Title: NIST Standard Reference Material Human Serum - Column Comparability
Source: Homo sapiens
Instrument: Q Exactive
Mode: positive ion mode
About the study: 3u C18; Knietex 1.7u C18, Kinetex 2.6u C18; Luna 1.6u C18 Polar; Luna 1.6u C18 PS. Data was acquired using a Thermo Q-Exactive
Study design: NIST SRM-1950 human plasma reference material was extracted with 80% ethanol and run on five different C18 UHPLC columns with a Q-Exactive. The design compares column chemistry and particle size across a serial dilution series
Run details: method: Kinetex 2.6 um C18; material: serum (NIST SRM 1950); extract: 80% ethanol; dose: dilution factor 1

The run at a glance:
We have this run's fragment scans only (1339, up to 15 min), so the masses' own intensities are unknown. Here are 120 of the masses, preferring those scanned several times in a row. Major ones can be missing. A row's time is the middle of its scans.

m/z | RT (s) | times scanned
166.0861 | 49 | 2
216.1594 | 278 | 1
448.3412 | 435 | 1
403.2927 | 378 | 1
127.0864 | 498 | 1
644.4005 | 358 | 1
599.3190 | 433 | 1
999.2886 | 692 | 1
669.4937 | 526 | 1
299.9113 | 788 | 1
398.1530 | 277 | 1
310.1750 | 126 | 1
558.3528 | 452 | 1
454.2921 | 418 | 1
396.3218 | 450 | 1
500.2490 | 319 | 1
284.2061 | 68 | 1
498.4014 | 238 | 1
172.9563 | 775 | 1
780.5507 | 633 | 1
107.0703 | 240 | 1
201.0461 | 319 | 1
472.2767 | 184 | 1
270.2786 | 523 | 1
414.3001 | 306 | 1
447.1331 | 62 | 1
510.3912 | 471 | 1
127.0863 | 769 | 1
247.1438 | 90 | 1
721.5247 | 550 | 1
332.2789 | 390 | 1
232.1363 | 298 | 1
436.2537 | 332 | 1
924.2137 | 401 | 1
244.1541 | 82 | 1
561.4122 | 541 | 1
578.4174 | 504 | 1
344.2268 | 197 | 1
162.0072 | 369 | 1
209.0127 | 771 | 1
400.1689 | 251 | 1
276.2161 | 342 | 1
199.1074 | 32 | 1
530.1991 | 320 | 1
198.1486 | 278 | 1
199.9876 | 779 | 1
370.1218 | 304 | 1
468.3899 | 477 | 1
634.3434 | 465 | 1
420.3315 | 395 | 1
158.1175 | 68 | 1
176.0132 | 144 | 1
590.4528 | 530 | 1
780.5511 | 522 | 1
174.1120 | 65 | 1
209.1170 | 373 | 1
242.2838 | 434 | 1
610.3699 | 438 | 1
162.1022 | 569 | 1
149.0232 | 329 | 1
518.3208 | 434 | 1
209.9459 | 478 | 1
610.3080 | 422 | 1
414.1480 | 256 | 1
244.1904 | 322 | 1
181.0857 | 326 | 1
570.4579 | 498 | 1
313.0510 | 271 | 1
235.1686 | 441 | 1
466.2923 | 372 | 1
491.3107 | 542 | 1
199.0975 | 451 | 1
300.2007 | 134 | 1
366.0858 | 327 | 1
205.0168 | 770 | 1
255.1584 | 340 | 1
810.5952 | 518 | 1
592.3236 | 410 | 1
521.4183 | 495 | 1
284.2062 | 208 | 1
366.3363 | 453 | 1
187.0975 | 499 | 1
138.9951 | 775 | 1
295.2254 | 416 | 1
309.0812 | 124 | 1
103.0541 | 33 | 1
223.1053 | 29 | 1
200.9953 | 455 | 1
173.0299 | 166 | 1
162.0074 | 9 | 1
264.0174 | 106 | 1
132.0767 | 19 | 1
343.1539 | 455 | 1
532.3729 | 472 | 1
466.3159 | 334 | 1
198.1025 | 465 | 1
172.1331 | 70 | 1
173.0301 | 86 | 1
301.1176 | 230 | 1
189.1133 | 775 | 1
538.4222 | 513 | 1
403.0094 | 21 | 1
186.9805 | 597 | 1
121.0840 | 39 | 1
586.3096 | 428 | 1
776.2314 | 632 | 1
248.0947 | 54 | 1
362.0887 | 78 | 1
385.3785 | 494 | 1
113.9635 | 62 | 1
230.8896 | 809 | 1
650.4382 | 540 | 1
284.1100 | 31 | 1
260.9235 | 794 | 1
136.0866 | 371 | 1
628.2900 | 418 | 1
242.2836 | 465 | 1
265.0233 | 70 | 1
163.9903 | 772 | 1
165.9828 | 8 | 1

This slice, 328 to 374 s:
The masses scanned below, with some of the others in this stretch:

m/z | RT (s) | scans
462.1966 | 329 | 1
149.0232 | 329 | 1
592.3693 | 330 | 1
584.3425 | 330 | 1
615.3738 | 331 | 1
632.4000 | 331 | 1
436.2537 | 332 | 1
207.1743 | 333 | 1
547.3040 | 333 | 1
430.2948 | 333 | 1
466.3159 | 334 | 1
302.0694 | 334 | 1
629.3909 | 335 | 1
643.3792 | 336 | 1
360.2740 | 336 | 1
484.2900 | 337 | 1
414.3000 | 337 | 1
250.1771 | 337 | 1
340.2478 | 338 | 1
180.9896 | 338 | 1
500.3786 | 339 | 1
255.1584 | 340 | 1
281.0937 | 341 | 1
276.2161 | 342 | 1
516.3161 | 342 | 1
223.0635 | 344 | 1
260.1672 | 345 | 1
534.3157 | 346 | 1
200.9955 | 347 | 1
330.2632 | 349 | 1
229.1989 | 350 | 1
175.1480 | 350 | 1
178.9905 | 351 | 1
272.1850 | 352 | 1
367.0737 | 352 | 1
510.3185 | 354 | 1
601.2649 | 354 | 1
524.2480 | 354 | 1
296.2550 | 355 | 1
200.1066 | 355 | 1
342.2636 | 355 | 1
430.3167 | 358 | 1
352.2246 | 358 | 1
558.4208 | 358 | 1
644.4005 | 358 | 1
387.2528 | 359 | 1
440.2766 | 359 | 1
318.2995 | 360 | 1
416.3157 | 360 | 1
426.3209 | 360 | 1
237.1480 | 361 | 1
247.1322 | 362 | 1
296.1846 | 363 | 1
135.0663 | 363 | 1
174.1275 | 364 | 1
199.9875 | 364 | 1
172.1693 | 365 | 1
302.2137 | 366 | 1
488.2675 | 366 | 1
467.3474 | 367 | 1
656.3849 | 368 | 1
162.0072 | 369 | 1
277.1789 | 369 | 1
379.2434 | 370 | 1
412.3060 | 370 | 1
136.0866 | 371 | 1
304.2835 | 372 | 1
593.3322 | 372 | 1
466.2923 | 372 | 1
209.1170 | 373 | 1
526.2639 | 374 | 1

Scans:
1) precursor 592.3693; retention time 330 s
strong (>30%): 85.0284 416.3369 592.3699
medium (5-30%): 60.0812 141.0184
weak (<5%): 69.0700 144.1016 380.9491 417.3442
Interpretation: C29H54NO11+; most likely C29H53NO11 as [M+H]+. No structure assigned.
Fragment ions:
- 592.3699: C29H54NO11+ (precursor)
- 416.3369: C23H46NO5+
- 144.1016: C7H14NO2+
- 141.0184: C6H5O4+
- 85.0284: C4H5O2+
- 60.0812: C3H10N+

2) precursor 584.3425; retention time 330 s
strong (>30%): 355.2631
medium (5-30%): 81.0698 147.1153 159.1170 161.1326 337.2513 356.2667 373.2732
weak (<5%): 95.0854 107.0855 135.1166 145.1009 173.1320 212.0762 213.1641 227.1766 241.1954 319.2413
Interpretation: C30H50NO10+; most likely C30H46O10 as [M+NH4]+. No structure assigned.
Fragment ions:
- 373.2732: C24H37O3+
- 355.2631: C24H35O2+
- 319.2413: C24H31+
- 241.1954: C18H25+
- 173.1320: C13H17+
- 161.1326: C12H17+
- 159.1170: C12H15+
- 95.0854: C7H11+
- 81.0698: C6H9+

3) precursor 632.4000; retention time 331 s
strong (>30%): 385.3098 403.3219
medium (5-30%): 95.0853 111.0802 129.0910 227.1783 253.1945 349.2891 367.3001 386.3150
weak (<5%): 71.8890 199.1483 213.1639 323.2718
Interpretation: Ion formula probably C32H58NO11+.

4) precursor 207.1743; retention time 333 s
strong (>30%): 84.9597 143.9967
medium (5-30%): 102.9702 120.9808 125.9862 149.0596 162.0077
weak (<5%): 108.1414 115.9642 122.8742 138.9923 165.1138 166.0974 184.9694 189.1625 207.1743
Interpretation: Ion formula probably C14H23O+. The call may need more than this one scan. Much of the strong signal is not assigned to this ion.

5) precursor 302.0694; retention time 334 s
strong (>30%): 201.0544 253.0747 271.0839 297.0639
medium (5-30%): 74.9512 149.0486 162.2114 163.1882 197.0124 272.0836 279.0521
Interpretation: Probably not a sample metabolite as such: calcium adduct ion, CaC14H16NO4+. This scan alone may not settle the call.

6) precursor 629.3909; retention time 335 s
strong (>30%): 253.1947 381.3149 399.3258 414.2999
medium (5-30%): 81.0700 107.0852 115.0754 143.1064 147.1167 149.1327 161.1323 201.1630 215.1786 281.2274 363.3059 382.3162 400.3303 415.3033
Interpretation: Low-mass fragments fit 161.1323 C12H17+, 149.1327 C11H17+, 147.1167 C11H15+, 143.1064 C8H15O2+, 115.0754 C6H11O2+, 107.0852 C8H11+, 81.0700 C6H9+. Candidate ion formulas, none certain: C34H53N4O7+ 0.11. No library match.

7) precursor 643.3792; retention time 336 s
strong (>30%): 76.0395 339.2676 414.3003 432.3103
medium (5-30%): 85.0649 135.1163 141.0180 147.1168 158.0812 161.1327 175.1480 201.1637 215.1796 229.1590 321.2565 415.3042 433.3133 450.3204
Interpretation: [M+NH4]+ of C32H51NO11; a weak lead is Glycochenodeoxycholic acid 3-glucuronide, CC(CCC(=O)NCC(=O)O)C1CCC2C3C(O)CC4CC(OC5OC(C(=O)O)C(O)C(O)C5O)CCC4(C)C3CCC12C or something close to it. Likely class: Steroids and steroid derivatives.
Fragment ions:
- 450.3204: C26H44NO5+
- 432.3103: C26H42NO4+
- 414.3003: C26H40NO3+
- 339.2676: C24H35O+
- 321.2565: C24H33+
- 229.1590: C16H21O+
- 215.1796: C16H23+
- 201.1637: C15H21+
- 175.1480: C13H19+
- 161.1327: C12H17+
- 158.0812: C7H12NO3+
- 147.1168: C11H15+
- 141.0180: C6H5O4+
- 135.1163: C10H15+
- 85.0649: C5H9O+
- 76.0395: C2H6NO2+
Ranked candidates for C32H51NO11 [M+NH4]+:
- Glycochenodeoxycholic acid 3-glucuronide, CC(CCC(=O)NCC(=O)O)C1CCC2C3C(O)CC4CC(OC5OC(C(=O)O)C(O)C(O)C5O)CCC4(C)C3CCC12C (0.33)
- none of these (0.67)

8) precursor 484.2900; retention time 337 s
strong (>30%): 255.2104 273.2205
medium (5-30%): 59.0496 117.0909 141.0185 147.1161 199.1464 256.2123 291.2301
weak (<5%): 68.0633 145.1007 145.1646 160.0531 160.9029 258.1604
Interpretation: [M+NH4]+ of C25H38O8; a weak lead is Androsterone glucuronide, CC12CCC3C(CCC4CC(OC5OC(C(=O)O)C(O)C(O)C5O)CCC43C)C1CCC2=O or something close to it.
Fragment ions:
- 273.2205: C19H29O+
- 255.2104: C19H27+
- 147.1161: C11H15+
- 145.1007: C11H13+
- 141.0185: C6H5O4+
- 117.0909: C6H13O2+
- 59.0496: C3H7O+

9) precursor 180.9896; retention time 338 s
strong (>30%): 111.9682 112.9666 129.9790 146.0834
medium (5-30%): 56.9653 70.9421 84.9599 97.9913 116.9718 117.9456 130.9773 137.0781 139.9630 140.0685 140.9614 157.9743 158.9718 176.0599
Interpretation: Likely inorganic or metal-containing ion.

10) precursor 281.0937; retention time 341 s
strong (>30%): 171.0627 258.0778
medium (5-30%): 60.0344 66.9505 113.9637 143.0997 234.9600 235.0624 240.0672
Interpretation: Probably not a sample metabolite as such: iron adduct ion, FeC12H21N2O2+.

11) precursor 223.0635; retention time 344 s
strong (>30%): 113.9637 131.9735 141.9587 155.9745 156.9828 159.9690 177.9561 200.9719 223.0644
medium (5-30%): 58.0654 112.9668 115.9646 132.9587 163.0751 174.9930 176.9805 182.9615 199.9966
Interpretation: Likely inorganic or metal-containing ion.

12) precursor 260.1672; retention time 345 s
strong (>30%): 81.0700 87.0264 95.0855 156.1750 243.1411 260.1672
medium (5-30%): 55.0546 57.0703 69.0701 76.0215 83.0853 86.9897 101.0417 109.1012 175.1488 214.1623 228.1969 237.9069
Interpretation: [M+H]+ of C13H25NO2S; best candidate, uncertain: 2-nonyl-1,3-thiazolidine-4-carboxylic acid, CCCCCCCCCC1NC(C(=O)O)CS1.
Fragment ions:
- 260.1672: C13H26NO2S+ (precursor)
- 243.1411: C13H23O2S+ loss of NH3
- 214.1623: C12H24NS+ loss of CH2O2
- 175.1488: C13H19+
- 156.1750: C10H22N+
- 109.1012: C8H13+
- 101.0417: C5H9S+
- 95.0855: C7H11+
- 87.0264: C4H7S+
- 86.9897: C3H3OS+
- 83.0853: C6H11+
- 81.0700: C6H9+
- 76.0215: C2H6NS+
- 69.0701: C5H9+
- 57.0703: C4H9+
- 55.0546: C4H7+
Ranked candidates for C13H25NO2S [M+H]+:
- 2-nonyl-1,3-thiazolidine-4-carboxylic acid, CCCCCCCCCC1NC(C(=O)O)CS1 (0.56)
- none of these (0.44)

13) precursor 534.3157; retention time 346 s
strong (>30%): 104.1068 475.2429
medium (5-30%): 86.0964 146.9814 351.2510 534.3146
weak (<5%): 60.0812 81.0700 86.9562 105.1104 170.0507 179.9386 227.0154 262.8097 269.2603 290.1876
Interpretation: Tentatively the lipid LPC 16:0;O (C24H50NO8P, [M+Na]+).
Fragment ions:
- 534.3146: C24H50NNaO8P+ (precursor)
- 475.2429: C21H41NaO8P+ loss of C3H9N
- 351.2510: C19H36NaO4+
- 146.9814: C2H5NaO4P+
- 104.1068: C5H14NO+
- 86.0964: C5H12N+

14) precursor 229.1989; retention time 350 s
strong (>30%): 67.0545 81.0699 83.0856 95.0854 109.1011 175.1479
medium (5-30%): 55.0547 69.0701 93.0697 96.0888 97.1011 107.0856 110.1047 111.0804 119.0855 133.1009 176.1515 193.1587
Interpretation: Composition C13H26NO2+; not identified further. The selected precursor is its M+1 isotope peak.

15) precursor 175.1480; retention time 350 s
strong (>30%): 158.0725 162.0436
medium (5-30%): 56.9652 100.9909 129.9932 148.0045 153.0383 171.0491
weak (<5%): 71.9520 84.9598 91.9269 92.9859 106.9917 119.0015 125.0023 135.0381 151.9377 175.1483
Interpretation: Ion formula probably C13H19+. The call may need more than this one scan. Much of the strong signal is not assigned to this ion.

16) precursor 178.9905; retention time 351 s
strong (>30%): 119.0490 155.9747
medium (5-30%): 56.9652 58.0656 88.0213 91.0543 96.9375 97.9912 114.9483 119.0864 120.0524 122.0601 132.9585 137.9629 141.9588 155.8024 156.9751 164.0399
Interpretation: Likely inorganic or metal-containing ion.

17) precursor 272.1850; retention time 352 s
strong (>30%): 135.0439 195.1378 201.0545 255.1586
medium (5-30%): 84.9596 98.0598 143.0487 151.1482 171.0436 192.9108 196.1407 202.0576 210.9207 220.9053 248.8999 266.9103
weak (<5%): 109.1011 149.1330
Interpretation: C14H26NO4+; most likely C14H22O4 as [M+NH4]+. No structure assigned.
Fragment ions:
- 255.1586: C14H23O4+ loss of NH3
- 195.1378: C12H19O2+ loss of C2H7NO2
- 151.1482: C11H19+
- 143.0487: C10H7O+
- 135.0439: C8H7O2+

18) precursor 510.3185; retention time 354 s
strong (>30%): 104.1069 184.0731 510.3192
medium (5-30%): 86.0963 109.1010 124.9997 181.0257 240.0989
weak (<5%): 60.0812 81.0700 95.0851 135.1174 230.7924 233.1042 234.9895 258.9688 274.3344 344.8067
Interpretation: Tentatively the lipid LPC 16:1;O (C24H48NO8P, [M+H]+).
Fragment ions:
- 510.3192: C24H49NO8P+ (precursor)
- 240.0989: C8H19NO5P+
- 184.0731: C5H15NO4P+
- 181.0257: C5H10O5P+
- 124.9997: C2H6O4P+
- 109.1010: C8H13+
- 104.1069: C5H14NO+
- 95.0851: C7H11+
- 86.0963: C5H12N+
- 60.0812: C3H10N+

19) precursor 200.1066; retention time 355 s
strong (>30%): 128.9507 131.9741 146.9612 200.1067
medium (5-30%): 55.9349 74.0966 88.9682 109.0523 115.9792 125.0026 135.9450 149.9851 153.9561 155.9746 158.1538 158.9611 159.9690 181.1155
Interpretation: Composition C13H14NO+; not identified further. This scan alone may not settle the call. Much of the strong signal is not assigned to this ion.

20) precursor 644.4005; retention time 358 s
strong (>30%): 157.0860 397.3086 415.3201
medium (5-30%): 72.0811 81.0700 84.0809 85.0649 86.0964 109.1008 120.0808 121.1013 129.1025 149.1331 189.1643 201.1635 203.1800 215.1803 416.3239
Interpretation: Ion formula probably C33H58NO11+. This scan alone may not settle the call.
Fragment ions:
- 415.3201: C27H43O3+
- 203.1800: C15H23+
- 201.1635: C15H21+
- 189.1643: C14H21+
- 157.0860: C8H13O3+
- 149.1331: C11H17+
- 121.1013: C9H13+
- 109.1008: C8H13+
- 85.0649: C5H9O+
- 81.0700: C6H9+

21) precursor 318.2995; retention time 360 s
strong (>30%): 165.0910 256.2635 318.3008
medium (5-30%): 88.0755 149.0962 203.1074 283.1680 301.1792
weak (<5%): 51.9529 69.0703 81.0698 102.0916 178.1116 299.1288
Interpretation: Composition C18H40NO3+; not identified further.

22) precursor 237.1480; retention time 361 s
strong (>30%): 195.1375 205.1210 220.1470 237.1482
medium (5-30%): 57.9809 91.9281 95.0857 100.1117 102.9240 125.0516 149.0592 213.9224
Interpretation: Ion formula probably C14H21O3+.

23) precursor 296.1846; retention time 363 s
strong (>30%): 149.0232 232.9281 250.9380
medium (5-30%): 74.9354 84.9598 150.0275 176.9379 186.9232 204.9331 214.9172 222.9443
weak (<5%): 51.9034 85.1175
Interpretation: Likely inorganic or metal-containing ion.

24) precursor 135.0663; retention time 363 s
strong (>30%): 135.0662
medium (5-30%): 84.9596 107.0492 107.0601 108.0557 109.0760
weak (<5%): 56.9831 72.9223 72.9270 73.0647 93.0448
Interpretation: Composition C6H7N4+; not identified further.

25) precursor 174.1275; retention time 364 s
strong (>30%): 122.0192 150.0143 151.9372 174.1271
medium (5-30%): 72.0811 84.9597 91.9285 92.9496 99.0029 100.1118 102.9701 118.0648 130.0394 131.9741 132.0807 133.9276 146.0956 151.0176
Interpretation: Ion formula probably C12H16N+. This scan alone may not settle the call. Much of the strong signal is not assigned to this ion.

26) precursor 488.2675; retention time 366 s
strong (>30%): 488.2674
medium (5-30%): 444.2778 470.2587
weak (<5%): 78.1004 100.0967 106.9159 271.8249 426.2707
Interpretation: Precursor loses H2O to 470.2587, CO2 to 444.2778. No confident formula. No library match.

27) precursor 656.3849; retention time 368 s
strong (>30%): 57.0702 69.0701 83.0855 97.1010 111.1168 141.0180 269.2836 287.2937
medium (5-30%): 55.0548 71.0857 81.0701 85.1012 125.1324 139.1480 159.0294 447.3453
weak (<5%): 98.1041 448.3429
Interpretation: Candidate ion formulas, none certain: C30H58NO14+ 0.67. The first would be C30H54O14 as [M+NH4]+. Assuming C30H58NO14+: fragments: 448.3429 C27H46NO4+, 447.3453 C28H47O4+, 287.2937 C18H39O2+, 269.2836 C18H37O+, 159.0294 C6H7O5+, 141.0180 C6H5O4+, 139.1480 C10H19+, 125.1324 C9H17+, 111.1168 C8H15+, 97.1010 C7H13+, 85.1012 C6H13+, 83.0855 C6H11+, 81.0701 C6H9+, 71.0857 C5H11+, 69.0701 C5H9+, 57.0702 C4H9+, 55.0548 C4H7+. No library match.

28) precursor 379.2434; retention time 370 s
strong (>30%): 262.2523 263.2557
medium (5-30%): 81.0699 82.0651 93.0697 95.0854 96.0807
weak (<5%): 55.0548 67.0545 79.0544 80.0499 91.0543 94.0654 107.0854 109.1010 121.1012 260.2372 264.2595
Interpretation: Ion formula probably C18H37NO5P+. The selected precursor is its M+1 isotope peak.

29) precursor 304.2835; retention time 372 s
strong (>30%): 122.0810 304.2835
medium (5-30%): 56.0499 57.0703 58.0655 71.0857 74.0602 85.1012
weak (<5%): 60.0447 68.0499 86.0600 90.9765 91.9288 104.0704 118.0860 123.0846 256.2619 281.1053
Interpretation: [M+H]+ of C17H37NO3; a weak lead is N,N-bis(2-hydroxyethyl)tridecan-1-amine oxide, CCCCCCCCCCCCC[N+]([O-])(CCO)CCO or something close to it.
Fragment ions:
- 304.2835: C17H38NO3+ (precursor)
- 122.0810: C4H12NO3+
- 118.0860: C5H12NO2+
- 86.0600: C4H8NO+
- 85.1012: C6H13+
- 74.0602: C3H8NO+
- 71.0857: C5H11+
- 58.0655: C3H8N+
- 57.0703: C4H9+
- 56.0499: C3H6N+

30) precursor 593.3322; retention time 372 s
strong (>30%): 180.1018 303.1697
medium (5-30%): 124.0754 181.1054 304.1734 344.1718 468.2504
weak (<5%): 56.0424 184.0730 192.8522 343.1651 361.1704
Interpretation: [M+H]+ of C33H44N4O6; best candidate, uncertain: Urobilinogen, CCC1=C(C)C(Cc2[nH]c(Cc3[nH]c(CC4NC(=O)C(C)=C4CC)c(C)c3CCC(=O)O)c(CCC(=O)O)c2C)NC1=O.
Fragment ions:
- 303.1697: C17H23N2O3+
- 180.1018: C10H14NO2+
- 124.0754: C7H10NO+
Ranked candidates for C33H44N4O6 [M+H]+:
- Urobilinogen, CCC1=C(C)C(Cc2[nH]c(Cc3[nH]c(CC4NC(=O)C(C)=C4CC)c(C)c3CCC(=O)O)c(CCC(=O)O)c2C)NC1=O (0.65)
- CCC1=C(C)C(Cc2[nH]c(Cc3[nH]c(CC4NC(=O)C(CC)=C4C)c(C)c3CCC(=O)O)c(CCC(=O)O)c2C)NC1=O (0.06)
- none of these (0.29)

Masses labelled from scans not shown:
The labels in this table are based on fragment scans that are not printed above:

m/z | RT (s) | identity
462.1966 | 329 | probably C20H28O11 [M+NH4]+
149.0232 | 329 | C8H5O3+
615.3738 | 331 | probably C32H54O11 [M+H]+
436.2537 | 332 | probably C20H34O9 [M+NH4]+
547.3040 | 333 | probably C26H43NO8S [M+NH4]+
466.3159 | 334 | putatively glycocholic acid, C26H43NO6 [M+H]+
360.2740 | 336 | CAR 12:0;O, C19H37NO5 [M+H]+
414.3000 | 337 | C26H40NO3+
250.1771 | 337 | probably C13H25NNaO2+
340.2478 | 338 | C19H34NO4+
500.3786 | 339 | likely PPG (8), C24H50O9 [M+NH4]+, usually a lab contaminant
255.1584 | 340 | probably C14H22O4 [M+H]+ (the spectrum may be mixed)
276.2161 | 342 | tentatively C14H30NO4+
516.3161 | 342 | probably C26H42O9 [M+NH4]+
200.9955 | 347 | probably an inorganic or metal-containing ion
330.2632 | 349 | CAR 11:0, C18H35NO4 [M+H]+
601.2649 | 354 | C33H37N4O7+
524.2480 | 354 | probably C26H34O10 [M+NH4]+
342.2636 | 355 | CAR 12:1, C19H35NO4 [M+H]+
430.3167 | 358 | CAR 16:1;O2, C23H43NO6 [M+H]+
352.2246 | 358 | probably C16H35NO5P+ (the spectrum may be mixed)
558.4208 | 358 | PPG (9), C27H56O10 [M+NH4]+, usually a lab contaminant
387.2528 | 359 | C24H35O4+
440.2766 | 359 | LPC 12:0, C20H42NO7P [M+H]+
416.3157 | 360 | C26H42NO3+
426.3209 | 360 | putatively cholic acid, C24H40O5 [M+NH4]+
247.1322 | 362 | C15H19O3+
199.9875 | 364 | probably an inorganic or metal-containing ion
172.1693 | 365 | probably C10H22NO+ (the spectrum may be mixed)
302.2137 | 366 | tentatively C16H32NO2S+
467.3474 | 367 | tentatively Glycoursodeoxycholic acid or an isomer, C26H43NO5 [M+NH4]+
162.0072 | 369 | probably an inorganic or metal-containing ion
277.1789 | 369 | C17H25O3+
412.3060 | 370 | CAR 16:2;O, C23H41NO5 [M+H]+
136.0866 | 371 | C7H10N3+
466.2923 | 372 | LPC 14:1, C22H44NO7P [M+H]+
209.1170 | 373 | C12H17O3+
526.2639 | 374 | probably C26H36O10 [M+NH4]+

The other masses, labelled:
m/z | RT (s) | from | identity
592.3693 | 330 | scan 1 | probably C29H53NO11 [M+H]+
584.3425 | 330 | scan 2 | probably C30H46O10 [M+NH4]+
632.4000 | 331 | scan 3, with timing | probably [M+NH4]+ of the molecule that gives 615.3738 (C32H54O11)
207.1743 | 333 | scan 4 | tentatively C14H23O+ (the spectrum may be mixed)
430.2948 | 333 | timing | probably [M+H-2H2O]+ of the molecule that gives 466.3159 (putatively glycocholic acid)
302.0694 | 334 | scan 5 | probably a calcium adduct ion
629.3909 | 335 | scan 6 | unknown
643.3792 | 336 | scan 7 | tentatively Glycochenodeoxycholic acid 3-glucuronide or an isomer, C32H51NO11 [M+NH4]+
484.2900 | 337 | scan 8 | tentatively Androsterone glucuronide or an isomer, C25H38O8 [M+NH4]+
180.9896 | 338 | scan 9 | probably an inorganic or metal-containing ion
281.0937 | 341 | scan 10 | probably an iron adduct ion
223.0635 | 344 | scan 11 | probably an inorganic or metal-containing ion
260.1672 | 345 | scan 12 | tentatively 2-nonyl-1,3-thiazolidine-4-carboxylic acid, C13H25NO2S [M+H]+
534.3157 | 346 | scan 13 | tentatively LPC 16:0;O, C24H50NO8P [M+Na]+
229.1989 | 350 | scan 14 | perhaps an isotope peak of C13H26NO2+
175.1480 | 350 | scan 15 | tentatively C13H19+ (the spectrum may be mixed)
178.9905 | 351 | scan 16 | probably an inorganic or metal-containing ion
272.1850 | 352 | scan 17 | probably C14H22O4 [M+NH4]+
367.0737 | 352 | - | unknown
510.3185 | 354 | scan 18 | tentatively LPC 16:1;O, C24H48NO8P [M+H]+
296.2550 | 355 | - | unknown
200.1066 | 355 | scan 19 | probably C13H14NO+ (the spectrum may be mixed)
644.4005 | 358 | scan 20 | tentatively C33H58NO11+
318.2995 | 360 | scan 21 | probably C18H40NO3+
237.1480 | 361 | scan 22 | tentatively C14H21O3+
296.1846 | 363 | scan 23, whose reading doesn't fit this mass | unknown
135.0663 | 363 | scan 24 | probably C6H7N4+
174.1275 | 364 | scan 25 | tentatively C12H16N+ (the spectrum may be mixed)
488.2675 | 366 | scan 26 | unknown
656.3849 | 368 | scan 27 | unknown
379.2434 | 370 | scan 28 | perhaps an isotope peak of C18H37NO5P+
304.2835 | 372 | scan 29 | tentatively N,N-bis(2-hydroxyethyl)tridecan-1-amine oxide or an isomer, C17H37NO3 [M+H]+, usually a lab contaminant
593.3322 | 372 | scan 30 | tentatively Urobilinogen, C33H44N4O6 [M+H]+

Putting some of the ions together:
- At 331 s, 2 masses probably come from one molecule, C32H54O11: 615.3738 [M+H]+ and 632.4000 [M+NH4]+.
- At 334 s, 2 masses probably come from one molecule, putatively glycocholic acid (C26H43NO6): 466.3159 [M+H]+ and 430.2948 [M+H-2H2O]+.